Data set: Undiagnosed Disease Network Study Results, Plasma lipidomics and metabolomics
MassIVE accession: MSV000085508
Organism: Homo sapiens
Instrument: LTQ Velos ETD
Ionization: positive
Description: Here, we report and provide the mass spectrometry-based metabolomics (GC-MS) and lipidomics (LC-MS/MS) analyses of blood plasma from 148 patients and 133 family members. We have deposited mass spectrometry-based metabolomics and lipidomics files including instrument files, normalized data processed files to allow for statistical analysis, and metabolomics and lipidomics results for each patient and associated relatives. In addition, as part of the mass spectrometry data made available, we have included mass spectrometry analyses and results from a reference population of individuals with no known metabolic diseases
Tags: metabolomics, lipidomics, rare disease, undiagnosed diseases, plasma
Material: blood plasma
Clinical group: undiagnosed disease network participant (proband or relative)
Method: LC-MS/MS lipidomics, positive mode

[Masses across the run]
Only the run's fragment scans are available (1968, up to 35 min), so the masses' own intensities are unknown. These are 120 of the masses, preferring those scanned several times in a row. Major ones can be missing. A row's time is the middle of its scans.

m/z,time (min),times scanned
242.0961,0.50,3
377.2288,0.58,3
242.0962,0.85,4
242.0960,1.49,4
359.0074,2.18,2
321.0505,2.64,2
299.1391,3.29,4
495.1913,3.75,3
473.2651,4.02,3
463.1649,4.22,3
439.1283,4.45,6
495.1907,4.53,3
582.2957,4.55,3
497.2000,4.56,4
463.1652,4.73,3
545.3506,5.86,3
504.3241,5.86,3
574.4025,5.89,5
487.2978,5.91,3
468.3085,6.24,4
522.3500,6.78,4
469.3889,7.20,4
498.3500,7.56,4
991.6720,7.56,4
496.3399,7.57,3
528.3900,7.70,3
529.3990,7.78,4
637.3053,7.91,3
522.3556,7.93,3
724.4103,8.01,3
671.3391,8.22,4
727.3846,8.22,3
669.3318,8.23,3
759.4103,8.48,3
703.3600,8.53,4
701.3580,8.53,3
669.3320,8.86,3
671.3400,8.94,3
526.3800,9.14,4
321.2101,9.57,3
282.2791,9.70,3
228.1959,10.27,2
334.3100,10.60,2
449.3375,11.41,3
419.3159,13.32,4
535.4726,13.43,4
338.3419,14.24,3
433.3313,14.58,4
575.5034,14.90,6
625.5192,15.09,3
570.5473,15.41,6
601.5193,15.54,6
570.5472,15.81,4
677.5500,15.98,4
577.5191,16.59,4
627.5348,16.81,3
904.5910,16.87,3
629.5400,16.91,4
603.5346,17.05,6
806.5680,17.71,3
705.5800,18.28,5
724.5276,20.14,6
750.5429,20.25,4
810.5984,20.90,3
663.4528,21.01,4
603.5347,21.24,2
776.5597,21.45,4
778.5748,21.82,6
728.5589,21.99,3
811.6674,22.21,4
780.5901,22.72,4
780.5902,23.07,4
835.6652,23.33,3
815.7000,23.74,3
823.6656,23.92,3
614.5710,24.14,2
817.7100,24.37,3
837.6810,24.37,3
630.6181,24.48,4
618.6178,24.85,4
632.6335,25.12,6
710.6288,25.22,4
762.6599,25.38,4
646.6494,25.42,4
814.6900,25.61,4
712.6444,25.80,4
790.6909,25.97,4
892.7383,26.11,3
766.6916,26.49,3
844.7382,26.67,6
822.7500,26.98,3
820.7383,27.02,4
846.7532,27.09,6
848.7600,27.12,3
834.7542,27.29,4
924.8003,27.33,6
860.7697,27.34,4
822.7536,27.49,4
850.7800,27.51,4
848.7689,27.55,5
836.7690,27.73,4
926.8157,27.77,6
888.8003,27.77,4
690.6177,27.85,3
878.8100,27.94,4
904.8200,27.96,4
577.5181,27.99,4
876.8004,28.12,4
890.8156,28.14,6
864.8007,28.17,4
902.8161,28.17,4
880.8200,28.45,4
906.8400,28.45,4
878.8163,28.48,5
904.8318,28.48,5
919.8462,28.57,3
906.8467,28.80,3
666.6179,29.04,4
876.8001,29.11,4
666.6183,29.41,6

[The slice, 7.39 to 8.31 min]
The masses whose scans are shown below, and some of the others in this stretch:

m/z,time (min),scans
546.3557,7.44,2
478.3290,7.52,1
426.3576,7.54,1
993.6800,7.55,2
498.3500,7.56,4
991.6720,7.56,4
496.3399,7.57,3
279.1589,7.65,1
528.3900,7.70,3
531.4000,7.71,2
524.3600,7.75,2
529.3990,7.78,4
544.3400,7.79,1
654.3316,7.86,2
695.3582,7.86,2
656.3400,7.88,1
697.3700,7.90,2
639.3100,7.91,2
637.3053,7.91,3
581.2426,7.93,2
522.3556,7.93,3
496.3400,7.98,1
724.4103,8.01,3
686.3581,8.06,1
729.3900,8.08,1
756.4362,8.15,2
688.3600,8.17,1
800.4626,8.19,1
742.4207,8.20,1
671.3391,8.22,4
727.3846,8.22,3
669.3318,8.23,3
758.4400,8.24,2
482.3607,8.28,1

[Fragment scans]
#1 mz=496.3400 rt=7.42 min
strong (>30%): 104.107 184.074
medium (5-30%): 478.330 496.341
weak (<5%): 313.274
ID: Lipid: LPC 16:0 (C24H50NO7P, [M+H]+). Branching and the place of the chain on the backbone are not determined.
Annotated peaks: 496.341 C24H51NO7P+ (precursor) | 478.330 C24H49NO6P+ | 184.074 C5H15NO4P+ | 104.107 C5H14NO+

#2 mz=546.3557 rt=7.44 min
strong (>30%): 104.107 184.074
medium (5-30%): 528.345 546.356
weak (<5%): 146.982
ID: Likely the lipid LPC 20:3 (C28H52NO7P, [M+H]+). (p = 0.72).
Annotated peaks: 546.356 C28H53NO7P+ (precursor) | 528.345 C28H51NO6P+ | 184.074 C5H15NO4P+ | 104.107 C5H14NO+

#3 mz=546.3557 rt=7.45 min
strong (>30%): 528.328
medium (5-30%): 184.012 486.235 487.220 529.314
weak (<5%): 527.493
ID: Ion formula C28H53NO7P+; adduct and structure open. A better scan would help confirm this. Much of the strong signal is not assigned to this ion.

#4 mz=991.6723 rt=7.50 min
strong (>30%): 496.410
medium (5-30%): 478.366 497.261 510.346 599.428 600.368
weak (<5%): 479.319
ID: Elutes with scan 1, and the two masses fit one molecule, C24H50NO7P, as [M+H]+ there and [2M+H]+ here. So this ion is probably C48H101N2O14P2+.
Annotated peaks: 599.428 C30H64O9P+ | 510.346 C25H54NO5P2+

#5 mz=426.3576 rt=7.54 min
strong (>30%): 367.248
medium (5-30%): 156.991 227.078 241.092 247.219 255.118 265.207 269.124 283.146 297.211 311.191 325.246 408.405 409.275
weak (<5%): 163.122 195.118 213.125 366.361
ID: Ion formula probably C25H48NO4+. A better scan would help confirm this. Much of the strong signal is not assigned to this ion.

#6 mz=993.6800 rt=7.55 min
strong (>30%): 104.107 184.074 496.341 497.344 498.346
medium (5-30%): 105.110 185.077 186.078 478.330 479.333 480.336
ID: Ion formula probably C48H101N2O14P2+. What was isolated is the M+2 isotope of that ion. (p = 0.78)

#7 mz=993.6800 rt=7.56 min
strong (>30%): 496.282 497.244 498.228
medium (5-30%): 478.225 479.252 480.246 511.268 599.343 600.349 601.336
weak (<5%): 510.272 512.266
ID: Ion formula probably C48H101N2O14P2+. What was isolated is the M+2 isotope of that ion.

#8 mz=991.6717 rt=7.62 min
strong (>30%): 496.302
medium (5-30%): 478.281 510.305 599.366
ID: This mass peaks at the same time as that of scan 1, and together they fit one molecule, C24H50NO7P, as [M+H]+ there and [2M+H]+ here. The ion is then C48H101N2O14P2+.

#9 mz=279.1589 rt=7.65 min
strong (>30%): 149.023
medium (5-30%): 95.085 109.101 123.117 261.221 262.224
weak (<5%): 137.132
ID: [M+H]+ of C16H22O4; a weak lead is Dibutyl phthalate, CCCCOC(=O)c1ccccc1C(=O)OCCCC or something close to it. (p = 0.50). Likely class: Benzene and substituted derivatives.
Annotated peaks: 149.023 C8H5O3+ | 137.132 C10H17+ | 123.117 C9H15+ | 109.101 C8H13+ | 95.085 C7H11+

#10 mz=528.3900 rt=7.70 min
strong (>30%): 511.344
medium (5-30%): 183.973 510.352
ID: Ion formula probably C29H54NO7+. A better scan would help confirm this. Much of the strong signal is not assigned to this ion.

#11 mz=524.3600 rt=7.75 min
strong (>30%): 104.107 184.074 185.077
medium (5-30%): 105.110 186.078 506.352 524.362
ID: Ion formula probably C26H53NO7P+. What was isolated is the M+2 isotope of that ion. (p = 0.78)

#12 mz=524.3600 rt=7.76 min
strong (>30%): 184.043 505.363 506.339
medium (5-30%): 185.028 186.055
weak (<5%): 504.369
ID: Ion formula probably C26H53NO7P+. What was isolated is the M+2 isotope of that ion. (p = 0.54)

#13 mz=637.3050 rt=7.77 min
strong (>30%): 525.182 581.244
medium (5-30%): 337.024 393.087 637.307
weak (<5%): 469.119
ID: Neutral losses: C4H8 to 581.244. Formula candidates: C29H49O15+ 0.74; C28H46N4NaO11+ 0.09. The first would be C29H48O15 as [M+H]+. If C29H49O15+: peaks explained: 581.244 C25H41O15+, 525.182 C21H33O15+, 469.119 C17H25O15+, 393.087 C11H21O15+. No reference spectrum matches.

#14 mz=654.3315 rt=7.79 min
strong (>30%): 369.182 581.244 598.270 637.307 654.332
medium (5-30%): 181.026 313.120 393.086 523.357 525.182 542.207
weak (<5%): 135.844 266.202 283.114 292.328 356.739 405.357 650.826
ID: Ion formula probably C33H54NO8P2+. A better scan would help confirm this. (p = 0.73).
Annotated peaks: 654.332 C33H54NO8P2+ (precursor) | 637.307 C33H51O8P2+ | 598.270 C29H46NO8P2+ | 581.244 C29H43O8P2+ | 542.207 C25H38NO8P2+ | 525.182 C25H35O8P2+ | 523.357 C30H52O5P+ | 393.086 C15H23O8P2+ | 369.182 C19H30O5P+ | 313.120 C15H22O5P+ | 181.026 C5H10O5P+

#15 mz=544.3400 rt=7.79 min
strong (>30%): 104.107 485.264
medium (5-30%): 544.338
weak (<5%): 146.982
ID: Likely the lipid LPC 20:4 (C28H50NO7P, [M+H]+). (p = 0.87).
Annotated peaks: 544.338 C28H51NO7P+ (precursor) | 485.264 C25H42O7P+ | 104.107 C5H14NO+

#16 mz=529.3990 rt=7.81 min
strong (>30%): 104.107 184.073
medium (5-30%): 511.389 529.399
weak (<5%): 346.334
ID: Neutral losses: H2O to 511.389. Fragments with one fitting formula: 104.107 C5H14NO+. Formula candidates: C25H58N2O7P+ 0.23. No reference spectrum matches.

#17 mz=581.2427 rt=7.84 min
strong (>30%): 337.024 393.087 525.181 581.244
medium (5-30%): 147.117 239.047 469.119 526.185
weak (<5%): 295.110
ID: Neutral losses: C4H8 to 525.181. Fragments with one fitting formula: 147.117 C11H15+. No formula scored well. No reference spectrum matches.

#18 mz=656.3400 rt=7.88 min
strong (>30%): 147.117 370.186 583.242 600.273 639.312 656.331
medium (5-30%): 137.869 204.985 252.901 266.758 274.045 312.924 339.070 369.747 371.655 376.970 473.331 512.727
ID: Neutral losses: NH3 to 639.312. Fragments with one fitting formula: 147.117 C11H15+. No formula scored well. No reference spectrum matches.

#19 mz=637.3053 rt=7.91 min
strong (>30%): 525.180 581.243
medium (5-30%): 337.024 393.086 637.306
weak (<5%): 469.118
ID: Ion formula probably C33H51O8P2+. This ion alone may not settle the call. (p = 0.71).
Annotated peaks: 637.306 C33H51O8P2+ (precursor) | 581.243 C29H43O8P2+ | 525.180 C25H35O8P2+ | 469.118 C21H27O8P2+ | 393.086 C15H23O8P2+ | 337.024 C11H15O8P2+

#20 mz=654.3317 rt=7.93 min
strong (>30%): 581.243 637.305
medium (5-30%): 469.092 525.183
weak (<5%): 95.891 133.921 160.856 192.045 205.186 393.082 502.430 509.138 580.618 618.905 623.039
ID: Likely formula C33H50O8P2 ([M+NH4]+, ion C33H54NO8P2+). A better scan would help confirm this. (p = 0.75).
Ranked candidates for C33H50O8P2 [M+NH4]+: CC(C)(C)c1ccc(OP2(=O)OCC3(CO2)COP(=O)(Oc2ccc(C(C)(C)C)cc2C(C)(C)C)OC3)c(C(C)(C)C)c1, p=0.28 | something else, p=0.72
Annotated peaks: 637.305 C33H51O8P2+ | 581.243 C29H43O8P2+

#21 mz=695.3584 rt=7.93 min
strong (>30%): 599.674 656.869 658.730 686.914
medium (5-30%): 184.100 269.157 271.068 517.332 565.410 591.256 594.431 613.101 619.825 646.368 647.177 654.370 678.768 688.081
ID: Ion formula probably C35H57N2O8P2+. This ion alone may not settle the call. Much of the strong signal is not assigned to this ion.

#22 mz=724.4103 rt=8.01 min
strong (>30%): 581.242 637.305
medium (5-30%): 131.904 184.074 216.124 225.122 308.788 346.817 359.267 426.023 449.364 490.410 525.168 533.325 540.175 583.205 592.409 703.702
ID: Formula candidates: C34H62NO15+ 0.37. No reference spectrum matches.

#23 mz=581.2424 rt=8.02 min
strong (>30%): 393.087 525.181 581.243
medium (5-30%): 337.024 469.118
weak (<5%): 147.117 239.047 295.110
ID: Neutral losses: C4H8 to 525.181. Fragments with one fitting formula: 147.117 C11H15+. Formula candidates: C29H43O8P2+ 0.21. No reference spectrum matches.

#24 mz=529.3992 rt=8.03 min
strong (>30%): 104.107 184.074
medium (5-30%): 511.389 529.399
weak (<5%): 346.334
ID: Neutral losses: H2O to 511.389. Formula candidates: C32H53N2O4+ 0.82; C25H58N2O7P+ 0.16. The first would be C32H52N2O4 as [M+H]+. If C32H53N2O4+: fragments: 511.389 C32H51N2O3+, 104.107 C5H14NO+. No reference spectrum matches.

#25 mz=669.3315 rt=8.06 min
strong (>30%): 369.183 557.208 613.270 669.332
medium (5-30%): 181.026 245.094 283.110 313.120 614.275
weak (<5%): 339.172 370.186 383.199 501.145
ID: Neutral losses: C4H8 to 613.270. Formula candidates: C41H46N2NaO5+ 0.11. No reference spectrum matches.

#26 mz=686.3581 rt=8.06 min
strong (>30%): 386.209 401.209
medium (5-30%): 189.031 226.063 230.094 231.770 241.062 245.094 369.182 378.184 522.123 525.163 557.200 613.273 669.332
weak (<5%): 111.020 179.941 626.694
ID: Neutral losses: NH3 to 669.332. Formula candidates: C43H48N3O5+ 0.51. The first would be C43H47N3O5 as [M+H]+. If C43H48N3O5+: assigned ions: 669.332 C43H45N2O5+, 613.273 C39H37N2O5+, 401.209 C22H29N2O5+, 378.184 C27H24NO+, 369.182 C21H25N2O4+, 241.062 C13H9N2O3+, 111.020 C4H3N2O2+. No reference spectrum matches.

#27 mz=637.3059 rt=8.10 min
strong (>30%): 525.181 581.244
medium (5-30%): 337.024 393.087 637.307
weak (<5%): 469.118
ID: Appears at about the same time as scan 20, and together they fit one molecule, C33H50O8P2, as [M+NH4]+ there and [M+H]+ here. So this ion is probably C33H51O8P2+.
Annotated peaks: 637.307 C33H51O8P2+ (precursor) | 581.244 C29H43O8P2+ | 525.181 C25H35O8P2+ | 393.087 C15H23O8P2+ | 337.024 C11H15O8P2+

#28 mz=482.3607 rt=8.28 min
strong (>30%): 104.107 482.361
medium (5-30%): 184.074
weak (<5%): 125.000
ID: Likely the lipid LPC O-16:0 (C24H52NO6P, [M+H]+). (p = 0.84).
Annotated peaks: 482.361 C24H53NO6P+ (precursor) | 184.074 C5H15NO4P+ | 125.000 C2H6O4P+ | 104.107 C5H14NO+

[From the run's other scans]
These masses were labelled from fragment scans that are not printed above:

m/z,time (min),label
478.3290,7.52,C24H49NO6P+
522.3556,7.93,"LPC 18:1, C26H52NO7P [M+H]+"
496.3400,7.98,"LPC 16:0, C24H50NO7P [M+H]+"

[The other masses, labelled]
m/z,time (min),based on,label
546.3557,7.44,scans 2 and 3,"likely LPC 20:3, C28H52NO7P [M+H]+"
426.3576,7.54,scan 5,tentatively C25H48NO4+ (the spectrum may be mixed)
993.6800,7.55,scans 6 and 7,perhaps an isotope peak of C48H101N2O14P2+
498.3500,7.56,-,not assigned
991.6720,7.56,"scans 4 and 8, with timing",probably [2M+H]+ of the molecule that gives 496.3399 (LPC 16:0)
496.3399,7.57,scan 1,"LPC 16:0, C24H50NO7P [M+H]+"
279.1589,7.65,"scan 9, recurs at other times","tentatively Dibutyl phthalate or an isomer, C16H22O4 [M+H]+, usually a lab contaminant (perhaps background, or a peak's tail)"
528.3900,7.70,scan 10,tentatively C29H54NO7+ (the spectrum may be mixed)
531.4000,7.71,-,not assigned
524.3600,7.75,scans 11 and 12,perhaps an isotope peak of C26H53NO7P+
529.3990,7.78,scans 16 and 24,not assigned
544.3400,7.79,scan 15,"likely LPC 20:4, C28H50NO7P [M+H]+"
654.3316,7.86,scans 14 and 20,probably C33H50O8P2 [M+NH4]+
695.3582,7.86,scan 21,tentatively C35H57N2O8P2+ (the spectrum may be mixed)
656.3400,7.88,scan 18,not assigned
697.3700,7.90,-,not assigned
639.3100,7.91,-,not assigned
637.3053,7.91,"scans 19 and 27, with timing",probably [M+H]+ of the molecule that gives 654.3316 (C33H50O8P2)
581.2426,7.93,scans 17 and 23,not assigned
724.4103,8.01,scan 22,not assigned
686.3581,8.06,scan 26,not assigned
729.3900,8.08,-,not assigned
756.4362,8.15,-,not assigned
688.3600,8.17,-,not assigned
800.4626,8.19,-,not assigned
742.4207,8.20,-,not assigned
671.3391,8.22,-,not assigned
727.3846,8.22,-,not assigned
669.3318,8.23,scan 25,not assigned
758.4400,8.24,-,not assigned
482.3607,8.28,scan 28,"likely LPC O-16:0, C24H52NO6P [M+H]+"

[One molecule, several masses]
- At 7.57 min, 2 masses probably come from one molecule, LPC 16:0 (C24H50NO7P): 496.3399 [M+H]+ and 991.6720 [2M+H]+.
- At 7.86 min, 2 masses probably come from one molecule, C33H50O8P2: 654.3316 [M+NH4]+ and 637.3053 [M+H]+.